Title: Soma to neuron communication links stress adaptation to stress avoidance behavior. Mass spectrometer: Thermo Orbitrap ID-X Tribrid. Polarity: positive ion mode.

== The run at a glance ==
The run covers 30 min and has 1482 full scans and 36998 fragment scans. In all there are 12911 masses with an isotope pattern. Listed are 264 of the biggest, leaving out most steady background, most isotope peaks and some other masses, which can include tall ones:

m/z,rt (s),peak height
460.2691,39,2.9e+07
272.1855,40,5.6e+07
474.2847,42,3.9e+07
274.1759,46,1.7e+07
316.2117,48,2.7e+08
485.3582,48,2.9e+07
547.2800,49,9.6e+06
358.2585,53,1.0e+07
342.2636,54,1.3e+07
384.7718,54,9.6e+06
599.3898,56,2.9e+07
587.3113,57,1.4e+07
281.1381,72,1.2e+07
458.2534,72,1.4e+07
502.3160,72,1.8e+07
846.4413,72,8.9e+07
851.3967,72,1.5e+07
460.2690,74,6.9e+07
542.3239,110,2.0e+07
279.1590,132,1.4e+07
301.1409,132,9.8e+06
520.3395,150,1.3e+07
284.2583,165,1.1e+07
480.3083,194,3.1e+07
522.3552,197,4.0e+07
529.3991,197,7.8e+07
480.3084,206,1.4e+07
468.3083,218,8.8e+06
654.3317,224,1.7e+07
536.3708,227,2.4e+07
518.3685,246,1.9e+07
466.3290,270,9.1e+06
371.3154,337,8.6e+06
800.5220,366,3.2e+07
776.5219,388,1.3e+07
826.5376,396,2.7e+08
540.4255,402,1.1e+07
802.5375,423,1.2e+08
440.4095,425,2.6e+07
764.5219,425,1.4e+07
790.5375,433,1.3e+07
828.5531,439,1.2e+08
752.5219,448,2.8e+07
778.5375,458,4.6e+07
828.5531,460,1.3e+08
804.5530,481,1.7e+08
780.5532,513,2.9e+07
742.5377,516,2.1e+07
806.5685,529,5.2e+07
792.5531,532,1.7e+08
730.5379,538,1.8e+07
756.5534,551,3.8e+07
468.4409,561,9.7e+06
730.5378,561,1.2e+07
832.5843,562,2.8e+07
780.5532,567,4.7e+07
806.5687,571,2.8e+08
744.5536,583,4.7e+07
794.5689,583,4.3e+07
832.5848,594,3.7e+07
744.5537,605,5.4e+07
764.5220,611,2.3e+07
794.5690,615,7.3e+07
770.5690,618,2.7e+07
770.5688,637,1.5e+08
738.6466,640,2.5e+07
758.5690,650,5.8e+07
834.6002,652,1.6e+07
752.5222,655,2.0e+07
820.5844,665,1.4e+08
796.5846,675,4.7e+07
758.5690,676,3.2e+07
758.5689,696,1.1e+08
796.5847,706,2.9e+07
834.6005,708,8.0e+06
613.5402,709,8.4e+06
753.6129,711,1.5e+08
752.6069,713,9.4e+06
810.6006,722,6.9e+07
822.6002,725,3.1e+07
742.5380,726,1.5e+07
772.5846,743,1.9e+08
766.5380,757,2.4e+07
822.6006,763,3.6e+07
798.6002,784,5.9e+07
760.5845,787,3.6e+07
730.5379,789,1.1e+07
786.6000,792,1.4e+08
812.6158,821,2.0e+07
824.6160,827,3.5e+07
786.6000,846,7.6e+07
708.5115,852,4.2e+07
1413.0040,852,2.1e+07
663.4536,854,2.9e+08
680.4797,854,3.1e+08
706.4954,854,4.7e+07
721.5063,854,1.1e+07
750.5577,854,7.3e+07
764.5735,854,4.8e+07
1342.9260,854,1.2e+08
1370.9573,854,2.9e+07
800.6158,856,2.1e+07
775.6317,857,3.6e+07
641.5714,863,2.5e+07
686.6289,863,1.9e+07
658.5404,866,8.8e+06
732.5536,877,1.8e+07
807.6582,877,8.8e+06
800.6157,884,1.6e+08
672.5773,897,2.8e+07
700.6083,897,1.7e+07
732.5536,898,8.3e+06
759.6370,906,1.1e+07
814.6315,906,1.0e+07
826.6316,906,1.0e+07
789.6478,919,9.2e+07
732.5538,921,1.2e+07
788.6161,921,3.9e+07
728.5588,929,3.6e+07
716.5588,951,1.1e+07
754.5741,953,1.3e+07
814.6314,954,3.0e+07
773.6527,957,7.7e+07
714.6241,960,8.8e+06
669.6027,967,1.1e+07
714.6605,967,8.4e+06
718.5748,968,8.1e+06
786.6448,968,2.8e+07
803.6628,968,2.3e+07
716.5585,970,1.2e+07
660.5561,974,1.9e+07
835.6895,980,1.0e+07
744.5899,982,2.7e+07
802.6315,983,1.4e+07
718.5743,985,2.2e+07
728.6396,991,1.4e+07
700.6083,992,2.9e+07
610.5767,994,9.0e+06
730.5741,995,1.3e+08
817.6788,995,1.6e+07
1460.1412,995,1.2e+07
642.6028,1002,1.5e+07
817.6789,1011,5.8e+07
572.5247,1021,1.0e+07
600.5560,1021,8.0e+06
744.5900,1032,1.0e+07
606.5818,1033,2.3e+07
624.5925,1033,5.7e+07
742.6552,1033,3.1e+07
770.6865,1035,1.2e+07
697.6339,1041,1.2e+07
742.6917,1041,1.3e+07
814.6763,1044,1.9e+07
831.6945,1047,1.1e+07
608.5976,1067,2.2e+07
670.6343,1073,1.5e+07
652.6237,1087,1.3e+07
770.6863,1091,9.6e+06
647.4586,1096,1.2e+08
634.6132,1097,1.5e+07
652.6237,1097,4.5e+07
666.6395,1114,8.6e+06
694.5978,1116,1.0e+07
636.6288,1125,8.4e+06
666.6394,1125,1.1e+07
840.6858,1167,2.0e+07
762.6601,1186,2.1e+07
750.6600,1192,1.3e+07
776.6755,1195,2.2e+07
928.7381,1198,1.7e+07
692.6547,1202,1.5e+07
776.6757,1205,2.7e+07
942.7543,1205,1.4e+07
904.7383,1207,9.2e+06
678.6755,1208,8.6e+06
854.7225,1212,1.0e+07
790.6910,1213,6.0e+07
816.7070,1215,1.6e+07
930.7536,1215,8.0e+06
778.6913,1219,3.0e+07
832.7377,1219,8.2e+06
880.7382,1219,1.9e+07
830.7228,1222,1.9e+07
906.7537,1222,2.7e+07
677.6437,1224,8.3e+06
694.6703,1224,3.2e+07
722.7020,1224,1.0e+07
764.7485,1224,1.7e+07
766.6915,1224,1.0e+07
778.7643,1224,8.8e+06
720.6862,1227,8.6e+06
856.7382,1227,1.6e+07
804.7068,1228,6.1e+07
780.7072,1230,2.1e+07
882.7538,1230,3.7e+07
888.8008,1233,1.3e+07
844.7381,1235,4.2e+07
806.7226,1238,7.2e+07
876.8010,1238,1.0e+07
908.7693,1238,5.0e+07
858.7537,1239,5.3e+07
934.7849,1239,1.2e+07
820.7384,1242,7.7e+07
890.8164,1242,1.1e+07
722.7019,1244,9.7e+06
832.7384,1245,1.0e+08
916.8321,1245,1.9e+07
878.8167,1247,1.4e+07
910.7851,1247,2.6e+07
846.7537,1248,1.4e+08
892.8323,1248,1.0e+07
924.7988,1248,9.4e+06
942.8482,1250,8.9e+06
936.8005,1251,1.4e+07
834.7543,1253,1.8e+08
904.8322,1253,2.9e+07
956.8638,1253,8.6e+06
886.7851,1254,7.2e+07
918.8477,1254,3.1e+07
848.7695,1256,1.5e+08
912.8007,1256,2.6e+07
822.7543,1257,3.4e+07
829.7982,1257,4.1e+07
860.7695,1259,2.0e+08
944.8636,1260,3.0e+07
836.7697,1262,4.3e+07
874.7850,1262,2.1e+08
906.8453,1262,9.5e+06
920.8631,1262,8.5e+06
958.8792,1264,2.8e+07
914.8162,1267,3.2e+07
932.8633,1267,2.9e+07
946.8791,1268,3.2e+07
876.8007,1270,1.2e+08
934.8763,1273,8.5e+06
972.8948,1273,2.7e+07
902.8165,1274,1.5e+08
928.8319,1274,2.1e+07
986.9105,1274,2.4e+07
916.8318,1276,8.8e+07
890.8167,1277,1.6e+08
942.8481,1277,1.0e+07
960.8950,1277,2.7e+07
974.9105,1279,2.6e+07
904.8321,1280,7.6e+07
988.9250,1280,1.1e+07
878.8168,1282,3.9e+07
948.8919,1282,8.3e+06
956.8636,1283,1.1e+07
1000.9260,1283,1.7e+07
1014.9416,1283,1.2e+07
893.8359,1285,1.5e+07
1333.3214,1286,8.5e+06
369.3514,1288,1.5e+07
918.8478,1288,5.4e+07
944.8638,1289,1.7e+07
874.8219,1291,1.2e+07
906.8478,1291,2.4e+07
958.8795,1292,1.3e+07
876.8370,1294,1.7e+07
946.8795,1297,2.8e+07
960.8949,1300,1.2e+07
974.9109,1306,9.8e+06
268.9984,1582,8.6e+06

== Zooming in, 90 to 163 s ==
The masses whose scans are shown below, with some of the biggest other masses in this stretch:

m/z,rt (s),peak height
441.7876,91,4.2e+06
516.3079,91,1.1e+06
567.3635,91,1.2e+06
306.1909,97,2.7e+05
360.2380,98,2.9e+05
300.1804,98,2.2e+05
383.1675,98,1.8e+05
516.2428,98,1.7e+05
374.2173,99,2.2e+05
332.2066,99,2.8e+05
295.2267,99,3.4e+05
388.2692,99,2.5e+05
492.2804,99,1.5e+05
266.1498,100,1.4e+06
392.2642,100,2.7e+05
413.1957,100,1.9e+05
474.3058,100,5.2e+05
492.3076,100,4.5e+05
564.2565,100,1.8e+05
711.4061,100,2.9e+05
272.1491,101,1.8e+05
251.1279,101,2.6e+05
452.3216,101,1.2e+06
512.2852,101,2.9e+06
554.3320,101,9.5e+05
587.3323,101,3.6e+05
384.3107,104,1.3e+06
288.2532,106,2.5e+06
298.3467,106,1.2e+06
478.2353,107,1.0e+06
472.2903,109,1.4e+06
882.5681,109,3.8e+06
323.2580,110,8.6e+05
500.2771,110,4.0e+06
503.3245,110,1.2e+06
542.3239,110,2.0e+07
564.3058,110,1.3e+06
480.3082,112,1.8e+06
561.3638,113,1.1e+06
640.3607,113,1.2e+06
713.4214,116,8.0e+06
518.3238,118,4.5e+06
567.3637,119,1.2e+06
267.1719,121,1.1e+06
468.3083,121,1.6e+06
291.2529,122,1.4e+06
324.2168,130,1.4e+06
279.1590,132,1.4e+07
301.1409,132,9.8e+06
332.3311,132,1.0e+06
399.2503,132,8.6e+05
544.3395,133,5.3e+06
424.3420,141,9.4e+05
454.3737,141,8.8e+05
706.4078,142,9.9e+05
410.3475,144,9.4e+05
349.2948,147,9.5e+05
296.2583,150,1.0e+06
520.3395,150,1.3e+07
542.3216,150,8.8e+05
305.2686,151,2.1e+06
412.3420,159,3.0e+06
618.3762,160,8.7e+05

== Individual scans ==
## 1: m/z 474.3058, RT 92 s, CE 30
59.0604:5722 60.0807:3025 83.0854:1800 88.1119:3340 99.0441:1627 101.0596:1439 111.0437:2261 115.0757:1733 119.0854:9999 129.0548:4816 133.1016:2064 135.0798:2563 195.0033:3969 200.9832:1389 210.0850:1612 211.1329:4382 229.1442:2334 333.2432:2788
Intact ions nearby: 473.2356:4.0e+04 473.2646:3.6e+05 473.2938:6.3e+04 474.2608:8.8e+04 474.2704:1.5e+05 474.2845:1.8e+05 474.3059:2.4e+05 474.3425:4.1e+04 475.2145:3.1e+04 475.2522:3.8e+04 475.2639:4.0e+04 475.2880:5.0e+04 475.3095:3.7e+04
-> Low-mass fragments fit 129.0548 C6H9O3+, 119.0854 C9H11+, 88.1119 C5H14N+, 60.0807 C3H10N+, 59.0604 C2H7N2+. The spectrum may be mixed.

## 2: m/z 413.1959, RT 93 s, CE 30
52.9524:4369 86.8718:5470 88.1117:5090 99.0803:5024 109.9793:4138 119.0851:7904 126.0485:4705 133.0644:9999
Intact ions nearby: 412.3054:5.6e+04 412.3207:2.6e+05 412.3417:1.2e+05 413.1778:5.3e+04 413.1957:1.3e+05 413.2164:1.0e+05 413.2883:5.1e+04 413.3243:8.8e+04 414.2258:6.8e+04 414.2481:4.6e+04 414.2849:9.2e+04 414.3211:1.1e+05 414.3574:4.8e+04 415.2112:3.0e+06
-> Tentative composition C24H29O6+. A better scan would help confirm this. The spectrum may be mixed.

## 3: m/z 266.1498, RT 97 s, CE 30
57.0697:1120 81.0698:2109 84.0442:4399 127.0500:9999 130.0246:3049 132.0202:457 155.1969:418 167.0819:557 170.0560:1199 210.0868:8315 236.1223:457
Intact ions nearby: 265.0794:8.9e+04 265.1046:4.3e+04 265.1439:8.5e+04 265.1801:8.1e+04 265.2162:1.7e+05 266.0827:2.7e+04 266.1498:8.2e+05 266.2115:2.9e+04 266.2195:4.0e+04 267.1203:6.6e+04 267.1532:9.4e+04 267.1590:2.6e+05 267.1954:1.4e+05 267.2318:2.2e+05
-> Likely formula C13H19N3O3 ([M+H]+, ion C13H20N3O3+). (p = 0.78).
Possible structures for C13H19N3O3 [M+H]+ (probability):
  C=CCn1c(=O)n(CC=C)c(=O)n(C(C)(C)C)c1=O (in silico) (0.10)
  1-butyl-3,5-bis(prop-2-enyl)-1,3,5-triazinane-2,4,6-trione, C=CCn1c(=O)n(CC=C)c(=O)n(CCCC)c1=O (0.04)
  other (0.86)

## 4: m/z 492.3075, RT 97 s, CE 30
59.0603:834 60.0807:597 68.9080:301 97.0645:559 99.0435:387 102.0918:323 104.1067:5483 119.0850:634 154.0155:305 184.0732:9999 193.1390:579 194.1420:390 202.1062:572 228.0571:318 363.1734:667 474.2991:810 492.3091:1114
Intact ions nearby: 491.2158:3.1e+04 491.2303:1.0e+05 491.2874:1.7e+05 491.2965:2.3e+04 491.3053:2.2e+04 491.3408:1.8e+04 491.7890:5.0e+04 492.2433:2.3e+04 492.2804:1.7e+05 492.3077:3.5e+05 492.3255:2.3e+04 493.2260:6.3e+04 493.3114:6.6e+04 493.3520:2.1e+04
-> Lipid: LPC 16:2 (C24H46NO7P, [M+H]+). Double-bond position and branching are not determined.

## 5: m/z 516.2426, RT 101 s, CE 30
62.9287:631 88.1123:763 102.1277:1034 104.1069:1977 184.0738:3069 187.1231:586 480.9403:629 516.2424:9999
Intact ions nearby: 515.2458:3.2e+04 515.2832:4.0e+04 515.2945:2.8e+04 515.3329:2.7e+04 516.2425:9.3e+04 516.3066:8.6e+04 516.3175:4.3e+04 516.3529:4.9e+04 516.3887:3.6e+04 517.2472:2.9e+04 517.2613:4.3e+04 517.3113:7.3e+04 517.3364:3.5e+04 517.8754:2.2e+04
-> Low-mass fragments fit 104.1069 C5H14NO+, 102.1277 C6H16N+, 88.1123 C5H14N+. Commonly read as 104.1069 (choline), though other structures fit. The spectrum may be mixed.

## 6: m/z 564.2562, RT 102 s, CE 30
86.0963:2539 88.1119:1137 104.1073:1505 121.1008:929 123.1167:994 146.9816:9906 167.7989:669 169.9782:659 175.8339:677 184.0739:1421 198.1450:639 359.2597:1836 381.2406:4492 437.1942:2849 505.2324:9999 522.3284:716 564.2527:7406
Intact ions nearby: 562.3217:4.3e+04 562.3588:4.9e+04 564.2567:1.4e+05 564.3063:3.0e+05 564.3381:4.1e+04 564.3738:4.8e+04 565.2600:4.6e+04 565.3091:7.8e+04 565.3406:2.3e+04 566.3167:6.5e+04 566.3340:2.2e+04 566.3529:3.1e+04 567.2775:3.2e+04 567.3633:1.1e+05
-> Low-mass fragments fit 123.1167 C9H15+, 121.1008 C9H13+, 88.1119 C5H14N+, 86.0963 C5H12N+. The spectrum may be mixed.

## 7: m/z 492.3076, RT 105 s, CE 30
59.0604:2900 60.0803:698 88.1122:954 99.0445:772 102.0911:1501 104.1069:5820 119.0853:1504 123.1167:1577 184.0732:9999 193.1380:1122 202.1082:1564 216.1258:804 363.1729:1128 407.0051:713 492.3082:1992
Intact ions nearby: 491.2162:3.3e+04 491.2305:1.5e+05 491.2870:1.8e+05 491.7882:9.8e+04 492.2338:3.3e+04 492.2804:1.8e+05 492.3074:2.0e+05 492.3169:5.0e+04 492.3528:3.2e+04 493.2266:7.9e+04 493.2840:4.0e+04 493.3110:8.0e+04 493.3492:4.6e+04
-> Tentatively the lipid LPC 16:2 (C24H46NO7P, [M+H]+). (p = 0.57) The spectrum may be mixed.

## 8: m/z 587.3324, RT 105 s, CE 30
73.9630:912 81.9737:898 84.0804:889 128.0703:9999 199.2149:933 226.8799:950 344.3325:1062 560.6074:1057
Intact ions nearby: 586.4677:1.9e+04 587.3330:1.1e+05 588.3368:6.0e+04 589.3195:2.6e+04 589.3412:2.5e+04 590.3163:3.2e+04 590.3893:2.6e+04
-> Low-mass fragments fit 128.0703 C6H10NO2+, 84.0804 C5H10N+. Formula candidates: C32H47N2O8+, score 0.12.

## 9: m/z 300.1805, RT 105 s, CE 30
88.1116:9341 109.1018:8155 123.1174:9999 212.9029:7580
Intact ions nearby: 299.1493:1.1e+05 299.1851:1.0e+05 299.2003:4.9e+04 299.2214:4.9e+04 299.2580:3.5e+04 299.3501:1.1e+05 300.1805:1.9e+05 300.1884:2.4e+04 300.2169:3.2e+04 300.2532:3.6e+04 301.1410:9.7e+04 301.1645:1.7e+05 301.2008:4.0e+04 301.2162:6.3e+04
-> The ion is C15H26NO5+. (p = 0.96)

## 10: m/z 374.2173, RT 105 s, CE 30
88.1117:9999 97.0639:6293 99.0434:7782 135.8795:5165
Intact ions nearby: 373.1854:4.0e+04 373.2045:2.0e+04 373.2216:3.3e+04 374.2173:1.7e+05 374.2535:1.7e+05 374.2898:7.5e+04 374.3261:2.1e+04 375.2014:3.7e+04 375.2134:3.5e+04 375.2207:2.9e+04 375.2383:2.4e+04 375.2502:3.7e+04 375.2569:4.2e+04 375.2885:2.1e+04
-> Tentative composition C18H32NO7+. (p = 0.85) The spectrum may be mixed.

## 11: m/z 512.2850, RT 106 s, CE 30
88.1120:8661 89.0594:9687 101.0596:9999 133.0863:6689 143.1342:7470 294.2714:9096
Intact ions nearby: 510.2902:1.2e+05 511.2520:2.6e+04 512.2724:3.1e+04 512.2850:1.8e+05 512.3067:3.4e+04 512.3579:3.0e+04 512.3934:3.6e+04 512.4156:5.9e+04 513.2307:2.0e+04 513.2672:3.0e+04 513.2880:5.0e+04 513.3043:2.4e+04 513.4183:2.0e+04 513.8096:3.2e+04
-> Tentative composition C26H42NO9+. A better scan would help confirm this. (p = 0.80) The spectrum may be mixed.

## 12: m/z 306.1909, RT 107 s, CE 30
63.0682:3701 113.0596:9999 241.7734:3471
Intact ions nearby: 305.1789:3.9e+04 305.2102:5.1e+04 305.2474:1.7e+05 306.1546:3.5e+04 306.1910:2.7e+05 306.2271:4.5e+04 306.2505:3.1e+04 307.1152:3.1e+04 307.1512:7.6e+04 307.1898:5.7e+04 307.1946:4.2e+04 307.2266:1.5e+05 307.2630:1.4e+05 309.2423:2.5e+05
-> The ion is C14H28NO6+. A better scan would help confirm this. (p = 0.92).
Possible structures for C14H24O6 [M+NH4]+ (probability):
  triethyl pentane-1,3,5-tricarboxylate, CCOC(=O)CCC(CCC(=O)OCC)C(=O)OCC (0.08)
  triethyl 1,2-dimethylpropane-1,1,3-tricarboxylate, CCOC(=O)CC(C)C(C)(C(=O)OCC)C(=O)OCC (0.03)
  other (0.89)

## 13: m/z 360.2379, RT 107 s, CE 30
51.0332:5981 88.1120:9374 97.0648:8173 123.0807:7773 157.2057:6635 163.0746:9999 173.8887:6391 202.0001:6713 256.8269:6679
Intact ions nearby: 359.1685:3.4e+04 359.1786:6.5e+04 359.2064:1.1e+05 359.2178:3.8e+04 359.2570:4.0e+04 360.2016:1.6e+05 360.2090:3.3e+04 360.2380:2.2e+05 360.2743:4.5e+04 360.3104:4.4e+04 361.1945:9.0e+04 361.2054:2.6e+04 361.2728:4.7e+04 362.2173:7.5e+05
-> Tentative composition C18H34NO6+. (p = 0.59) The spectrum may be mixed.

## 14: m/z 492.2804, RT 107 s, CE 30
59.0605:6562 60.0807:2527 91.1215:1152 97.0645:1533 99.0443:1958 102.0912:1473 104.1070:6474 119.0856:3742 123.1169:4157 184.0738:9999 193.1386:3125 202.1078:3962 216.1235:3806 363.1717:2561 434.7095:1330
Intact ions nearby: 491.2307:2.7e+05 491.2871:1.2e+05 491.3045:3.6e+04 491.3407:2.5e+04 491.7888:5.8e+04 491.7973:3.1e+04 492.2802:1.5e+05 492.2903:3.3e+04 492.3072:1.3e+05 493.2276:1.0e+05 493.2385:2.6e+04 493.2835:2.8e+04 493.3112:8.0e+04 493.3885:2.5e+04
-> Low-mass fragments fit 123.1169 C9H15+, 119.0856 C9H11+, 104.1070 C5H14NO+, 60.0807 C3H10N+, 59.0605 C2H7N2+. Commonly read as 104.1070 (choline), though other structures fit. The spectrum may be mixed.

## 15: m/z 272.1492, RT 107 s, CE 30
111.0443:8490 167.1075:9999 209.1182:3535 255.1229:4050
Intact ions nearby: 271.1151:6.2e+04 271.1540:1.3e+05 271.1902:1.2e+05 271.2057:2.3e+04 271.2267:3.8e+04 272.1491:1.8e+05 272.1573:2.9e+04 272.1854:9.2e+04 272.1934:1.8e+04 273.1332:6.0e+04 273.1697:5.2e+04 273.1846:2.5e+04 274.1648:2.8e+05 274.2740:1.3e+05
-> Mass differences fit NH3 to 255.1229. The ion is C13H22NO5+. A better scan would help confirm this.

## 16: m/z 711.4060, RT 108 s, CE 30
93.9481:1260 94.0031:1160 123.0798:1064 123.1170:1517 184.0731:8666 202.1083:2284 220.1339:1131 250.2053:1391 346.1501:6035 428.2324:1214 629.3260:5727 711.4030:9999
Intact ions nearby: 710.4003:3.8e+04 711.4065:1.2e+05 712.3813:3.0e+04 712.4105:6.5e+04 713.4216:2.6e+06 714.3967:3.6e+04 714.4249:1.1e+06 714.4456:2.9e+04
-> Low-mass fragments fit 123.1170 C9H15+, 123.0798 C8H11O+.

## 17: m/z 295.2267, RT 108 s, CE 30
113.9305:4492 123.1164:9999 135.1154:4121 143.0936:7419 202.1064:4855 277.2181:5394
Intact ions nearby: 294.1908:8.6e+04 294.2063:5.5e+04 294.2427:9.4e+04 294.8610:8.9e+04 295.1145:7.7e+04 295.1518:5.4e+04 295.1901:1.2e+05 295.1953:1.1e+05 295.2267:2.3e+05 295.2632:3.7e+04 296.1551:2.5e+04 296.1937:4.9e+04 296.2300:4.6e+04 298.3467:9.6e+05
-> The ion is C18H31O3+. The spectrum may be mixed.

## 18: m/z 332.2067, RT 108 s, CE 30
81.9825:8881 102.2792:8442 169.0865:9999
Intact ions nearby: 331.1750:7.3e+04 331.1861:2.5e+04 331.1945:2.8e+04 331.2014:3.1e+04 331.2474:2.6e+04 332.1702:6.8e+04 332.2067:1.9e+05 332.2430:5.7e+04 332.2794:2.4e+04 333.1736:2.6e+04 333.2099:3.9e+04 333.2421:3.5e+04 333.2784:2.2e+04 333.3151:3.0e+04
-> Tentative composition C16H30NO6+. A better scan would help confirm this. Much of the strong signal is not assigned to this ion.

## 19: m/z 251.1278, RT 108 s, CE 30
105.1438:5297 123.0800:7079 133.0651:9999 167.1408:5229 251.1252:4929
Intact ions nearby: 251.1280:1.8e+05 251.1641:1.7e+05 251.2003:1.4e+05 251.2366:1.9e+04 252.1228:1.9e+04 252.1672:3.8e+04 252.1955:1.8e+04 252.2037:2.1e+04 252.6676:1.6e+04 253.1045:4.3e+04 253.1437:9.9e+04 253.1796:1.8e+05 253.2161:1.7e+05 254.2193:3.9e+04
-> Tentative composition C14H19O4+. (p = 0.89) The spectrum may be mixed.

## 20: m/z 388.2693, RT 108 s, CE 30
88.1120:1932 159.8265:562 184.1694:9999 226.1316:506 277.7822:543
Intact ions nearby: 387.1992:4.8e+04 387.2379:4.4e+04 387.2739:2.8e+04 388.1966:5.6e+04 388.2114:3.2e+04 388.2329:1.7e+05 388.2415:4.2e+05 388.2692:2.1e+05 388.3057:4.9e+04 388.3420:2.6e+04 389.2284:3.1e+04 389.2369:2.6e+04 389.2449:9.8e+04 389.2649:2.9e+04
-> Tentative composition C20H38NO6+. (p = 0.54) The spectrum may be mixed.

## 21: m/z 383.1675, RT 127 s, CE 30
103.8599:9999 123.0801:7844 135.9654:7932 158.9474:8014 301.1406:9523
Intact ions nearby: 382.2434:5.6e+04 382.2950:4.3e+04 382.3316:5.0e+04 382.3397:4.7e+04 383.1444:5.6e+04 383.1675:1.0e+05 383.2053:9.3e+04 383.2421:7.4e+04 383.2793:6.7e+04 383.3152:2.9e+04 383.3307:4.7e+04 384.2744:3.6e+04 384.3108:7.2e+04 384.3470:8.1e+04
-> Tentative composition C17H28NaO8+. This ion alone may not settle the call. The spectrum may be mixed.

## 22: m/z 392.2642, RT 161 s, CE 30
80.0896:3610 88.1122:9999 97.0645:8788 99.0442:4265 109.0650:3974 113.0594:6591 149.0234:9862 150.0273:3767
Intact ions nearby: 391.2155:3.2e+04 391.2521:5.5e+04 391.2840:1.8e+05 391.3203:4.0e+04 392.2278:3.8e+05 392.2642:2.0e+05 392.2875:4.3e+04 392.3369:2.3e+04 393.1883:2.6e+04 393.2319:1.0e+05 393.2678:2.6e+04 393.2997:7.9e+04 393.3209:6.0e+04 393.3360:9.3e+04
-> Tentative composition C19H38NO7+. (p = 0.51) The spectrum may be mixed.

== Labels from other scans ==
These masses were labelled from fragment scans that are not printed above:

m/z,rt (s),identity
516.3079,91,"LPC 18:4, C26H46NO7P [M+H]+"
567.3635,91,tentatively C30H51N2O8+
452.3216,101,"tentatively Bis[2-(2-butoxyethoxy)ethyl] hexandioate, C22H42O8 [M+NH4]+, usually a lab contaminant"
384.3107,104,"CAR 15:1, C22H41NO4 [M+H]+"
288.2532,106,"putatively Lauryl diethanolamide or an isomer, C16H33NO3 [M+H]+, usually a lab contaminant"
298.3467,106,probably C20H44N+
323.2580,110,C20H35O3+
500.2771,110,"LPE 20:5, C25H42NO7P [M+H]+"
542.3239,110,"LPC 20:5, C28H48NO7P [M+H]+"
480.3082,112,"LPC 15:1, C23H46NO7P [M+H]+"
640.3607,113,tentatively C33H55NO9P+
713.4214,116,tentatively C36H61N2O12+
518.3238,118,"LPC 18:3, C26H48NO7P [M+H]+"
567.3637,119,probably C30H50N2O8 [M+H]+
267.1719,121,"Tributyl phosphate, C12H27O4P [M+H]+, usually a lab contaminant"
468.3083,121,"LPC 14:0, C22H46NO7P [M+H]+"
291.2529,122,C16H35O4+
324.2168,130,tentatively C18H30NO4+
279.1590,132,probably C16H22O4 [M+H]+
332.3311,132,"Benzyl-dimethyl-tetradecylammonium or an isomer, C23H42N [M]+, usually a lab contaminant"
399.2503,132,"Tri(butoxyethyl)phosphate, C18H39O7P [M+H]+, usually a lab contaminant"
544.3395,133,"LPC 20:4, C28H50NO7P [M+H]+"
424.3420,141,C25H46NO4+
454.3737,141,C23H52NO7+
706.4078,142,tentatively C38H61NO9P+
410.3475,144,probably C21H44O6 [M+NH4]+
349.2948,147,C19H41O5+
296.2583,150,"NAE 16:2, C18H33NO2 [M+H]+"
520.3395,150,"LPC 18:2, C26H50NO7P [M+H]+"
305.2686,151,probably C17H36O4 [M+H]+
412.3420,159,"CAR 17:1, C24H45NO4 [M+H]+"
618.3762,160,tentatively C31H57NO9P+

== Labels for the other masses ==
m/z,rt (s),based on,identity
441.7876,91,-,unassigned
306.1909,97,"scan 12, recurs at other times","probably C14H28NO6+ (perhaps background, or a peak's tail)"
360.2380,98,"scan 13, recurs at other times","tentatively C18H34NO6+ (the spectrum may be mixed) (perhaps background, or a peak's tail)"
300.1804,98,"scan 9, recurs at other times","C15H26NO5+ (perhaps background, or a peak's tail)"
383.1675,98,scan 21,tentatively C17H28NaO8+ (the spectrum may be mixed)
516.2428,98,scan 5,unassigned
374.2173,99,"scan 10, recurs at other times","tentatively C18H32NO7+ (the spectrum may be mixed) (perhaps background, or a peak's tail)"
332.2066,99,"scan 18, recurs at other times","tentatively C16H30NO6+ (the spectrum may be mixed) (perhaps background, or a peak's tail)"
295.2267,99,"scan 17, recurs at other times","probably C18H31O3+ (the spectrum may be mixed) (perhaps background, or a peak's tail)"
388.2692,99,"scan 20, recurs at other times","tentatively C20H38NO6+ (the spectrum may be mixed) (perhaps background, or a peak's tail)"
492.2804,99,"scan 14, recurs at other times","unassigned (perhaps background, or a peak's tail)"
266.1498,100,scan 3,probably C13H19N3O3 [M+H]+
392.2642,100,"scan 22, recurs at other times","tentatively C19H38NO7+ (the spectrum may be mixed) (perhaps background, or a peak's tail)"
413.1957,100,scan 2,tentatively C24H29O6+ (the spectrum may be mixed)
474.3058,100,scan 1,unassigned
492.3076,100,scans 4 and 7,"LPC 16:2, C24H46NO7P [M+H]+"
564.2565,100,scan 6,unassigned
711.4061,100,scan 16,unassigned
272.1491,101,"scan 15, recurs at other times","probably C13H22NO5+ (perhaps background, or a peak's tail)"
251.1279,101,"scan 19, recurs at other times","tentatively C14H19O4+ (the spectrum may be mixed) (perhaps background, or a peak's tail)"
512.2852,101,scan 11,tentatively C26H42NO9+ (the spectrum may be mixed)
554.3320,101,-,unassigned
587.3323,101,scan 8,unassigned
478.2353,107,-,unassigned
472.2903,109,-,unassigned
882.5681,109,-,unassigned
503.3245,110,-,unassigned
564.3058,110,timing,probably [M+Na]+ of the molecule that gives 542.3239 (LPC 20:5)
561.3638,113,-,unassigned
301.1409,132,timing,probably [M+Na]+ of the molecule that gives 279.1590 (C16H22O4)
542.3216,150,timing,probably [M+Na]+ of the molecule that gives 520.3395 (LPC 18:2)

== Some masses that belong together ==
- At 110 s, 2 masses probably come from one molecule, LPC 20:5 (C28H48NO7P): 542.3239 [M+H]+ and 564.3058 [M+Na]+.
- At 132 s, 2 masses probably come from one molecule, C16H22O4: 279.1590 [M+H]+ and 301.1409 [M+Na]+.
- At 150 s, 2 masses probably come from one molecule, LPC 18:2 (C26H50NO7P): 520.3395 [M+H]+ and 542.3216 [M+Na]+.